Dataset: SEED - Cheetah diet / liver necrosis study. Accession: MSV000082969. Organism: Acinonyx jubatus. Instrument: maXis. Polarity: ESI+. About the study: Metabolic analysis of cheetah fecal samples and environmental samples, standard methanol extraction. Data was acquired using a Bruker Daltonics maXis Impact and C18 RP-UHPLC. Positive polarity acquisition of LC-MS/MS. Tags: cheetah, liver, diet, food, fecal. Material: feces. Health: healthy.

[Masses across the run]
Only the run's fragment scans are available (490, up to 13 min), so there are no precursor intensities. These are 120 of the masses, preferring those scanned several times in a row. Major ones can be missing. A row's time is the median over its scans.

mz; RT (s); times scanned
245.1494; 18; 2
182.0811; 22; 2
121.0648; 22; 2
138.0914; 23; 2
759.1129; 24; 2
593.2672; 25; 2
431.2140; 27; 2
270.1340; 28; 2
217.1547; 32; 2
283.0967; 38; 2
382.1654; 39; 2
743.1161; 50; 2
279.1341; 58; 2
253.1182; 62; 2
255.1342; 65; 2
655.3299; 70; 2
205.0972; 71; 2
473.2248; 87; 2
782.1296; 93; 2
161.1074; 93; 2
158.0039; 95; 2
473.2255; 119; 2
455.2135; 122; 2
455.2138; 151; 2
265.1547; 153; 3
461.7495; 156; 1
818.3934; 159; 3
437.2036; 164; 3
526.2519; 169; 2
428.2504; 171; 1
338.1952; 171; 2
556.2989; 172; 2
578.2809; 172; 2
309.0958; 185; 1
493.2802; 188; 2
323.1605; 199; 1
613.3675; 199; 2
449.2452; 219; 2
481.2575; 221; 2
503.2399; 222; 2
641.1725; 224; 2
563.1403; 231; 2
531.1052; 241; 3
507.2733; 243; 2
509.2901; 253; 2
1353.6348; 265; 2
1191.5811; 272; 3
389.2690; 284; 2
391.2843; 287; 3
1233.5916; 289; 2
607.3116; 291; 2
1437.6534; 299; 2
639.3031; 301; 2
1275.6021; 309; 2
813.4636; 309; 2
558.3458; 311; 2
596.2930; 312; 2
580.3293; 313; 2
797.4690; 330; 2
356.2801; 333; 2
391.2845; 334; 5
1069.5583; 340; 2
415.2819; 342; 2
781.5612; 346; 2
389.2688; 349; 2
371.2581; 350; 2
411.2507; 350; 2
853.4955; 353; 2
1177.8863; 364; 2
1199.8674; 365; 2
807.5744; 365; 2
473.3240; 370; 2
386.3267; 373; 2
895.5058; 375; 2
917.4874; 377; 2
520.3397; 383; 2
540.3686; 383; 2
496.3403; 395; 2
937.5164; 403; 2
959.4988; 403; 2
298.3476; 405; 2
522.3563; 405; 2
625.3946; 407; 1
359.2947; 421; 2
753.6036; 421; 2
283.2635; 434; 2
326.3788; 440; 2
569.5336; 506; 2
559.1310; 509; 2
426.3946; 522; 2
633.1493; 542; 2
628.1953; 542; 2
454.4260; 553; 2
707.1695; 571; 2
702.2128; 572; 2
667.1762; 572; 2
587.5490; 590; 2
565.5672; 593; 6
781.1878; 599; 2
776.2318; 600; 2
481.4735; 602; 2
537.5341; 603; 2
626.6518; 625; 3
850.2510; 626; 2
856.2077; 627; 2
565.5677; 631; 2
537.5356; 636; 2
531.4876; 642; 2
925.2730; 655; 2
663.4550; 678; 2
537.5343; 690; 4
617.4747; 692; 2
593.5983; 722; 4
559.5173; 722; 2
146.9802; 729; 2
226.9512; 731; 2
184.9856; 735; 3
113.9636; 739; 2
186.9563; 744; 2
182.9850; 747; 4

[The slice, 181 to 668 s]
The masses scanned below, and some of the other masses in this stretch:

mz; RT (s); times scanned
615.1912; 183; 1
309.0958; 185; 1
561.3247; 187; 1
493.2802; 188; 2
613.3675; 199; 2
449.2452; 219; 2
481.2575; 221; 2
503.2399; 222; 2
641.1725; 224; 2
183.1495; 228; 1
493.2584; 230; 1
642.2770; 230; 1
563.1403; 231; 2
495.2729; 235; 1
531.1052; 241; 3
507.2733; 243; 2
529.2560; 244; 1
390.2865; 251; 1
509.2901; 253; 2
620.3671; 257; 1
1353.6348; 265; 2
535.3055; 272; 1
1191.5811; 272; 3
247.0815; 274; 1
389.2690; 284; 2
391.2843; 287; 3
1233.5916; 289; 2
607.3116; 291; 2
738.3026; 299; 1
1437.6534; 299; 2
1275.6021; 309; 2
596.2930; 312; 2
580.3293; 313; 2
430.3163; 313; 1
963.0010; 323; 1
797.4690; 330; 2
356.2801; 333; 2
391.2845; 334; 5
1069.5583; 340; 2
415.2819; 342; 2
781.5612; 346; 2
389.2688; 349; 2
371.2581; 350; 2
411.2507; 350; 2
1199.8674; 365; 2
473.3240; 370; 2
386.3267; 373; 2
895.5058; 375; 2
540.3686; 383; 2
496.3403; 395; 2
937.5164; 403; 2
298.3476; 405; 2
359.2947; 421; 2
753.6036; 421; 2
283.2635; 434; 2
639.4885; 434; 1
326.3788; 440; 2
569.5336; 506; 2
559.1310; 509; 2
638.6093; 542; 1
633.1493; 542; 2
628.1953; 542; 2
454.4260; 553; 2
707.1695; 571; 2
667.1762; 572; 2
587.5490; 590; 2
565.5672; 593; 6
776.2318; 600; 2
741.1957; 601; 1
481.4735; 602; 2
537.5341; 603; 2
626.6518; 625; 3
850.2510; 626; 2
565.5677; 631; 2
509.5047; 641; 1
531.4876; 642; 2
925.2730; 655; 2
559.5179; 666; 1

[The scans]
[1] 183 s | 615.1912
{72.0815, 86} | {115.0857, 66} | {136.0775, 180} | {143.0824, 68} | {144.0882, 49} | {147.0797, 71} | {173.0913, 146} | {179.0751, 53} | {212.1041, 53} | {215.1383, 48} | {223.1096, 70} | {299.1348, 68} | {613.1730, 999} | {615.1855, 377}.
Tentative composition C25H36NaO16+. A better scan would help confirm this.

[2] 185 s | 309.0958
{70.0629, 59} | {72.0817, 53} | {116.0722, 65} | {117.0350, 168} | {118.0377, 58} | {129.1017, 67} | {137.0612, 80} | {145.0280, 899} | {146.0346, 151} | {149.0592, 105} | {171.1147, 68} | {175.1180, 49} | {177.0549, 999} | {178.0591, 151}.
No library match. Tentative formulas, best first: C9H18N4O6P+, score 0.11.

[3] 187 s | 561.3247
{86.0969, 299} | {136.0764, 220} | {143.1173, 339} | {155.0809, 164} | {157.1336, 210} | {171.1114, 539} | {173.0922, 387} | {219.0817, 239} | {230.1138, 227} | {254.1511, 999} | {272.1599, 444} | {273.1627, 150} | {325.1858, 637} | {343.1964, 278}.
Tentative composition C24H45N6O9+.
Peaks: 86.0969 = C5H12N+; 136.0764 = C8H10NO+; 143.1173 = C7H15N2O+; 155.0809 = C7H11N2O2+; 157.1336 = C8H17N2O+; 173.0922 = C7H13N2O3+; 230.1138 = C9H16N3O4+; 254.1511 = C14H22O4+•; 272.1599 = C12H22N3O4+; 325.1858 = C14H29O8+; 343.1964 = C14H31O9+

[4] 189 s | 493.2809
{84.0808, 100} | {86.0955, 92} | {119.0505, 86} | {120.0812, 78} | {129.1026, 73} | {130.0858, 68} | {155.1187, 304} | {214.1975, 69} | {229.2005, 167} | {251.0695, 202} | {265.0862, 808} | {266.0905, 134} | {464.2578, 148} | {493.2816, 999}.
Ion C28H37N4O4+, likely [M+H]+ of C28H36N4O4; structure open.
Possible structures for C28H36N4O4 [M+H]+ (probability): O=C1C2c3cc(ccc3OC2c2ccc(O)cc2)C2CC(O)=NCCCN1CCCCNCCCN2 (27%); O=C1CC2NCCCNCCCCN(CCCN1)C(=O)C=Cc1ccc(O)c(c1)Oc1ccc2cc1 (15%); O=C1CC2NCCCNCCCCN(CCCN1)C(=O)C1c3c(cccc32)OC1c1ccc(O)cc1 (14%); none of these (44%)
Peaks: 84.0808 = C5H10N+; 86.0955 = C5H12N+; 120.0812 = C8H10N+; 129.1026 = C6H13N2O+; 130.0858 = C6H12NO2+; 155.1187 = C8H15N2O+; 251.0695 = C16H11O3+; 265.0862 = C17H13O3+; 493.2816 = C28H37N4O4+ (precursor)

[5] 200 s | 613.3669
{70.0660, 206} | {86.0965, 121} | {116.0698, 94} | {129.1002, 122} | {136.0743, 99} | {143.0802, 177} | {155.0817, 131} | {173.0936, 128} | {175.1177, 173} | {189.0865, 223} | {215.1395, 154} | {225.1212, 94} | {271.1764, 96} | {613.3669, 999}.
Ion C27H49N8O8+, likely [M+H]+ of C27H48N8O8; structure open. A better scan would help confirm this.
Peaks: 70.0660 = C4H8N+; 86.0965 = C5H12N+; 116.0698 = C5H10NO2+; 136.0743 = C6H8N4+•; 155.0817 = C7H11N2O2+; 189.0865 = C7H13N2O4+; 215.1395 = C10H19N2O3+; 271.1764 = C12H23N4O3+; 613.3669 = C27H49N8O8+ (precursor)

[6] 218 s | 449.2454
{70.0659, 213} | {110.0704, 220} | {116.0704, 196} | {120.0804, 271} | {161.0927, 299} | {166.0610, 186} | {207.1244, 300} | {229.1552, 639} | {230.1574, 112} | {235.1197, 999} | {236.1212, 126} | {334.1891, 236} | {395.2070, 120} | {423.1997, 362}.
Probably not a sample metabolite as such: magnesium adduct ion, MgC17H37N4O8+.

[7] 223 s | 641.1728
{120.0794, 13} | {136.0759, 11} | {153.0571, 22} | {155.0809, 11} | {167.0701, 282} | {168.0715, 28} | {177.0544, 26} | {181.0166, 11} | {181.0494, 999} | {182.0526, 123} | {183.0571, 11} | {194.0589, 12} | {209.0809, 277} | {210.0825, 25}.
Tentative composition C28H33O17+.
Peaks: 167.0701 = C9H11O3+; 181.0494 = C9H9O4+; 209.0809 = C11H13O4+

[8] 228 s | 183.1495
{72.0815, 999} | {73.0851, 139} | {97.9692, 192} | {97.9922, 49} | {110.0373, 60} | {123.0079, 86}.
Tentative composition C10H19N2O+.
Peaks: 72.0815 = C4H10N+

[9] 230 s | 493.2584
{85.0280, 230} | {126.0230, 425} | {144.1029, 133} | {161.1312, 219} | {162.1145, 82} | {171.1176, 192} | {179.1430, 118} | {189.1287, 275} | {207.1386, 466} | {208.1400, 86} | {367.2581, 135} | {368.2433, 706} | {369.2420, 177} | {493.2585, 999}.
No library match. Formula: undetermined. By mass alone: 85.0280 C4H5O2+.

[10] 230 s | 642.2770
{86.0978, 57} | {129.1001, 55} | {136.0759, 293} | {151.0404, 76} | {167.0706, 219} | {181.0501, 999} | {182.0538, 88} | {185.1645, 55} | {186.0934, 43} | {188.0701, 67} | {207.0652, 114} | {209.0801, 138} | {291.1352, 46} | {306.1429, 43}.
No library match. Formula: undetermined. By mass alone: 167.0706 C9H11O3+, 136.0759 C8H10NO+. Possible markers: 136.0759 (tyrosine immonium).

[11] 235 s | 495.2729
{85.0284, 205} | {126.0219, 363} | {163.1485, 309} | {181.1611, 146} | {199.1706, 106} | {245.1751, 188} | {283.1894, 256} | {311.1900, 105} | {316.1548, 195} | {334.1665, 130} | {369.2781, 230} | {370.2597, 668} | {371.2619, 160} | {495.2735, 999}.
Ion C22H43N2O8S+, likely [M+H]+ of C22H42N2O8S; structure open.
Possible structures for C22H42N2O8S [M+H]+ (probability): C[N+](C)(C)CC(CC(=O)[O-])OC(=O)CCCCCCCCCCCC(=O)NCCS(=O)(=O)O (in silico) (21%); none of these (79%)
Peaks: 85.0284 = C4H5O2+; 126.0219 = C2H8NO3S+; 163.1485 = C12H19+; 245.1751 = C13H25O4+; 370.2597 = C20H36NO5+; 495.2735 = C22H43N2O8S+ (precursor)

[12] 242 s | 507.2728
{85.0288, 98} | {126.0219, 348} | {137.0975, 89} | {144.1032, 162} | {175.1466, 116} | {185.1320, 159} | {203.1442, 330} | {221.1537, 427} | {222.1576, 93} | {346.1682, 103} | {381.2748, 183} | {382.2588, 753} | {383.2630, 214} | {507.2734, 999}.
Tentative composition C23H43N2O8S+.
Peaks: 85.0288 = C4H5O2+; 126.0219 = C2H8NO3S+; 185.1320 = C14H17+; 221.1537 = C14H21O2+; 346.1682 = C16H28NO5S+; 381.2748 = C21H37N2O4+; 382.2588 = C21H36NO5+; 507.2734 = C23H43N2O8S+ (precursor)

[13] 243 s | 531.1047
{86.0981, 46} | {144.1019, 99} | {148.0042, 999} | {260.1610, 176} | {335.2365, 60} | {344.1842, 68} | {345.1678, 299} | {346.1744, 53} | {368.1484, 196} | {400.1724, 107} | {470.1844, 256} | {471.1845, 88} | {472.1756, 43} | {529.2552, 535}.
Ion formula C30H20NaO8+; adduct and structure open. A better scan would help confirm this. Some main peaks are unassigned, so the spectrum may be mixed.

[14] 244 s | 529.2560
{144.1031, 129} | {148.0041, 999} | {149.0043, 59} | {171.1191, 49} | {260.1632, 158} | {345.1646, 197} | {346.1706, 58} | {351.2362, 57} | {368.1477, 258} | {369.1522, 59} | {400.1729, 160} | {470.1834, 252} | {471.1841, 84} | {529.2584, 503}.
Tentative composition C23H42N2NaO8S+.
Peaks: 148.0041 = C2H7NNaO3S+; 260.1632 = C14H23NNaO2+; 351.2362 = C21H35O2S+; 470.1834 = C20H33NNaO8S+; 529.2584 = C23H42N2NaO8S+ (precursor)

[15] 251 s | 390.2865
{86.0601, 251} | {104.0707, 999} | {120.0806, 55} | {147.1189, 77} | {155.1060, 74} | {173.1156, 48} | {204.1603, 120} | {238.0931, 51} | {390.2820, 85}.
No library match. Tentative formulas, best first: C20H40NO6+, score 0.33. By mass alone: 120.0806 C8H10N+, 104.0707 C4H10NO2+, 86.0601 C4H8NO+.

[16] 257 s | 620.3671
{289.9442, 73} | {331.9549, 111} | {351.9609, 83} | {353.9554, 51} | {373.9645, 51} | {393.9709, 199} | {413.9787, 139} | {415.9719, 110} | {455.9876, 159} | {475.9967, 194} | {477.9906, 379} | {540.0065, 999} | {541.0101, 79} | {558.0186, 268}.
Tentative composition C31H50N5O8+. A better scan would help confirm this. Some main peaks are unassigned, so the spectrum may be mixed.

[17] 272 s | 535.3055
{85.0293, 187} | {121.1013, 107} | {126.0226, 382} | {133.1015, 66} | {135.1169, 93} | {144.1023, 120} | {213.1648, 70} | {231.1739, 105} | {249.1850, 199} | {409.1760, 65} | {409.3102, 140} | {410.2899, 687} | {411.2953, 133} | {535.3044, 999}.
Ion C25H47N2O8S+, likely [M+H]+ of C25H46N2O8S; structure open.
Possible structures for C25H46N2O8S [M+H]+ (probability): C[N+](C)(C)CC(CC(=O)[O-])OC(=O)CCCCCCCC=CCCCCCC(=O)NCCS(=O)(=O)O (in silico) (18%); none of these (82%)
Peaks: 85.0293 = C4H5O2+; 121.1013 = C9H13+; 126.0226 = C2H8NO3S+; 133.1015 = C10H13+; 135.1169 = C10H15+; 144.1023 = C7H14NO2+; 213.1648 = C16H21+; 231.1739 = C16H23O+; 249.1850 = C16H25O2+; 410.2899 = C23H40NO5+; 535.3044 = C25H47N2O8S+ (precursor)

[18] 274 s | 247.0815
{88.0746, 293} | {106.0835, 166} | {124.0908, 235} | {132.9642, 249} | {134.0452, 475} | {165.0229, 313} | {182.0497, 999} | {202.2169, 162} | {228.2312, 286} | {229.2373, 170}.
Ion formula C10H15O7+; adduct and structure open. Possibly formed in the source.

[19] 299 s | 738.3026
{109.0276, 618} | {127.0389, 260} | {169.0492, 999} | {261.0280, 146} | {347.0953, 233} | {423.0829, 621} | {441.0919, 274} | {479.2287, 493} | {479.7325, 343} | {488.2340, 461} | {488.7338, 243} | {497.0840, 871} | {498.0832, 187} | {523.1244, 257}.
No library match. Formula: undetermined. By mass alone: 127.0389 C6H7O3+.

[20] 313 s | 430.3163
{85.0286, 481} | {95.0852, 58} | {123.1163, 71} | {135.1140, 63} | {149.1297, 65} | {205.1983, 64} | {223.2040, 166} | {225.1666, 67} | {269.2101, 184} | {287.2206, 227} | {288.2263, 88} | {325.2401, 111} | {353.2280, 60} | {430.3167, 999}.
Tentative composition C23H44NO6+. A better scan would help confirm this.

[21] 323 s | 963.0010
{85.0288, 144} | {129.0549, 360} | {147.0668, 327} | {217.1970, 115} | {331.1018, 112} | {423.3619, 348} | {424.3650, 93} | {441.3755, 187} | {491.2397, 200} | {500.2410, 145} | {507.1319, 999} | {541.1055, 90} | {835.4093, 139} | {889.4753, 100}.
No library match. Formula: undetermined. By mass alone: 147.0668 C7H7N4+, 129.0549 C6H9O3+, 85.0288 C4H5O2+.

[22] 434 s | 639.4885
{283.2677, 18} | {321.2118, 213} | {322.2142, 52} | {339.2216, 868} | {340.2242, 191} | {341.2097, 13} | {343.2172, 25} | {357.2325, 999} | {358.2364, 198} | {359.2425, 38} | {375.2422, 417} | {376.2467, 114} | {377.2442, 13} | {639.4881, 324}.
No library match. Tentative formulas, best first: C34H73O6P2+, score 0.34.

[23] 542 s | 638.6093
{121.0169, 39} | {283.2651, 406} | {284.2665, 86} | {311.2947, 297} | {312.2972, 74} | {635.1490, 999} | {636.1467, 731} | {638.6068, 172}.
Tentative composition C40H80NO4+. A better scan would help confirm this. Some main peaks are unassigned, so the spectrum may be mixed.

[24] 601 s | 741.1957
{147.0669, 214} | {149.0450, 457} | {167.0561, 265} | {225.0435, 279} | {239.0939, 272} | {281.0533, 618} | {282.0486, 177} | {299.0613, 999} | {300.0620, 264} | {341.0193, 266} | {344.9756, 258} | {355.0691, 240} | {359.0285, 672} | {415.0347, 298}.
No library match. Formula: undetermined. By mass alone: 167.0561 C6H7N4O2+, 147.0669 C7H7N4+.

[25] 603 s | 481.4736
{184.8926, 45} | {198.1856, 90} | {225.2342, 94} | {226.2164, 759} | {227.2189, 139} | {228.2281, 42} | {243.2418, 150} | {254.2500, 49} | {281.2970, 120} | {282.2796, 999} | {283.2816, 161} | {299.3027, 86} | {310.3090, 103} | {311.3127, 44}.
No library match. Tentative formulas, best first: C30H61N2O2+, score 0.38.

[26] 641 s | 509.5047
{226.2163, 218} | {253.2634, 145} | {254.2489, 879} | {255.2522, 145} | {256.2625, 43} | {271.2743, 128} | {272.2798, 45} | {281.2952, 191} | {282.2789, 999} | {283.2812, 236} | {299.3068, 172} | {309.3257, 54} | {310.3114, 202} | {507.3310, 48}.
Tentatively N-[2-(tetradecanoylamino)ethyl]hexadecanamide, CCCCCCCCCCCCCCCC(=O)NCCNC(=O)CCCCCCCCCCCCC or a related isomer (C32H64N2O2, [M+H]+).
Peaks: 226.2163 = C14H28NO+; 253.2634 = C16H33N2+; 254.2489 = C16H32NO+; 271.2743 = C16H35N2O+; 281.2952 = C18H37N2+; 282.2789 = C18H36NO+; 299.3068 = C18H39N2O+; 309.3257 = C20H41N2+; 310.3114 = C20H40NO+

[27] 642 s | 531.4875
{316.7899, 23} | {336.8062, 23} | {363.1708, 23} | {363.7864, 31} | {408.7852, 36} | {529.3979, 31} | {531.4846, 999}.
Comes out with scan 26, and together they fit one molecule, C32H64N2O2, as [M+H]+ there and [M+Na]+ here. The ion is then C32H64N2NaO2+.

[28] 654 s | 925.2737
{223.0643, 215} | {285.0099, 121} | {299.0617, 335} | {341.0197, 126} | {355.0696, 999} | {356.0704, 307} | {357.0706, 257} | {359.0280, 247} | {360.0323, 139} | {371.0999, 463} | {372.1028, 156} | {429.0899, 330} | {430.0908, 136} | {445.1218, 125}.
Reads as siloxane background ion.

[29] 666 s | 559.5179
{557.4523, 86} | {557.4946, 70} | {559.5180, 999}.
Reads as inorganic or metal-containing ion. A better scan would help confirm this.

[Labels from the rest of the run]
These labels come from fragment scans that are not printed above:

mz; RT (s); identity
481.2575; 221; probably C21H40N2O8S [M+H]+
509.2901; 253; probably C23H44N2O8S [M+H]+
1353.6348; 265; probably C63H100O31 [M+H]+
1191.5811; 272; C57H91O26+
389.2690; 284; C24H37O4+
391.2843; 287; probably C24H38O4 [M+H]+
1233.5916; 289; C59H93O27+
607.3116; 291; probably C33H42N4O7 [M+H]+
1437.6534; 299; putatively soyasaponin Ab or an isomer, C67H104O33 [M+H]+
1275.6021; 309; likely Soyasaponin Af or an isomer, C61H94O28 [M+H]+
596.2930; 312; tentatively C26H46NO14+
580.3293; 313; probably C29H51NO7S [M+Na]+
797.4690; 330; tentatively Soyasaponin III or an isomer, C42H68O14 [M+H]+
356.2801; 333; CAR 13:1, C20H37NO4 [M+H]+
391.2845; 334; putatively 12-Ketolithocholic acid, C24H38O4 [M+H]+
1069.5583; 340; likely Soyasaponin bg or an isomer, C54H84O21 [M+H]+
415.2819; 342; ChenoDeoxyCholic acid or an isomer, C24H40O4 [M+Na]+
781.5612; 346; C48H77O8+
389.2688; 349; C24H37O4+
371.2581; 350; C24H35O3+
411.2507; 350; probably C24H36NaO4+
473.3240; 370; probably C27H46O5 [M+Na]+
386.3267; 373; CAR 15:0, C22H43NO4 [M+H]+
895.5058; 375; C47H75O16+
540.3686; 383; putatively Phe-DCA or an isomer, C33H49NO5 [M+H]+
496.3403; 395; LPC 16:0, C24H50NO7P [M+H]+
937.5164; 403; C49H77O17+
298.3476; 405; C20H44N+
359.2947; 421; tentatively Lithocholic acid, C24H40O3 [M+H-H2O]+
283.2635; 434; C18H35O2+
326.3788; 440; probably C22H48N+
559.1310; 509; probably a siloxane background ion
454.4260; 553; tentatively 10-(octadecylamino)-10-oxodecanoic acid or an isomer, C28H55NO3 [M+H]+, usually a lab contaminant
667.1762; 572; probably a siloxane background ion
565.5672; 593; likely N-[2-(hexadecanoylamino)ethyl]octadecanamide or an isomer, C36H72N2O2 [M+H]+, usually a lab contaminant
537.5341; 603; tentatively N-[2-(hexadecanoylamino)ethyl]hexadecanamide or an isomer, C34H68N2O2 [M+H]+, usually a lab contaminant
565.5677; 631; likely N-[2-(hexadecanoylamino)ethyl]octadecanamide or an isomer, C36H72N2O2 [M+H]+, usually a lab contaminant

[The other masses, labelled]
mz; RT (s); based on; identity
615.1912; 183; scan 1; tentatively C25H36NaO16+
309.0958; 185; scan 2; unknown
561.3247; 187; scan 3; tentatively C24H45N6O9+
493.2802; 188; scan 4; probably C28H36N4O4 [M+H]+
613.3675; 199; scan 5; probably C27H48N8O8 [M+H]+
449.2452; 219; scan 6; probably a magnesium adduct ion
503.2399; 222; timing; probably [M+Na]+ of the molecule that gives 481.2575 (C21H40N2O8S)
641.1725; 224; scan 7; tentatively C28H33O17+
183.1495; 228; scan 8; tentatively C10H19N2O+
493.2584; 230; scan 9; unknown
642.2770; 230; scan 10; unknown
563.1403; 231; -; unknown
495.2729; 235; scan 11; probably C22H42N2O8S [M+H]+
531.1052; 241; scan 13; probably C30H20NaO8+ (the spectrum may be mixed)
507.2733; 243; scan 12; tentatively C23H43N2O8S+
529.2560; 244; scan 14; tentatively C23H42N2NaO8S+
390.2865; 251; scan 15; unknown
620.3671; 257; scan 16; tentatively C31H50N5O8+ (the spectrum may be mixed)
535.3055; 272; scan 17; probably C25H46N2O8S [M+H]+
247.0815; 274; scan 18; probably C10H15O7+
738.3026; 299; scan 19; unknown
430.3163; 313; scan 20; tentatively C23H44NO6+
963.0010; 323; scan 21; unknown
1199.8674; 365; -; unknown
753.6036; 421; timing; probably [2M+H]+ of the molecule that gives 359.2947 (tentatively Lithocholic acid)
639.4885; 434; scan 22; unknown
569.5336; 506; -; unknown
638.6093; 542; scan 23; tentatively C40H80NO4+ (the spectrum may be mixed)
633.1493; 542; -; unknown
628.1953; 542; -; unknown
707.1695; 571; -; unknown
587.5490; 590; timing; probably [M+Na]+ of the molecule that gives 565.5672 (likely N-[2-(hexadecanoylamino)ethyl]octadecanamide or an isomer), usually a lab contaminant
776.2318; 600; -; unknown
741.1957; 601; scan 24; unknown
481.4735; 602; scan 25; unknown
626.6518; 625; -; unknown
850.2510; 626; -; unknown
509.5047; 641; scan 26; tentatively N-[2-(tetradecanoylamino)ethyl]hexadecanamide or an isomer, C32H64N2O2 [M+H]+, usually a lab contaminant
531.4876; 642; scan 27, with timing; probably [M+Na]+ of the molecule that gives 509.5047 (C32H64N2O2), usually a lab contaminant
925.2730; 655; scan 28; probably a siloxane background ion
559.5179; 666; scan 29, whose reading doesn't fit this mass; unknown

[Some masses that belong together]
- At 221 s, 2 masses probably come from one molecule, C21H40N2O8S: 481.2575 [M+H]+ and 503.2399 [M+Na]+.
- At 421 s, 2 masses probably come from one molecule, tentatively Lithocholic acid (C24H40O3): 359.2947 [M+H-H2O]+ and 753.6036 [2M+H]+.
- At 593 s, 2 masses probably come from one molecule, likely N-[2-(hexadecanoylamino)ethyl]octadecanamide or an isomer (C36H72N2O2), usually a lab contaminant: 565.5672 [M+H]+ and 587.5490 [M+Na]+.
- At 641 s, 2 masses probably come from one molecule, tentatively N-[2-(tetradecanoylamino)ethyl]hexadecanamide or an isomer (C32H64N2O2), usually a lab contaminant: 509.5047 [M+H]+ and 531.4876 [M+Na]+.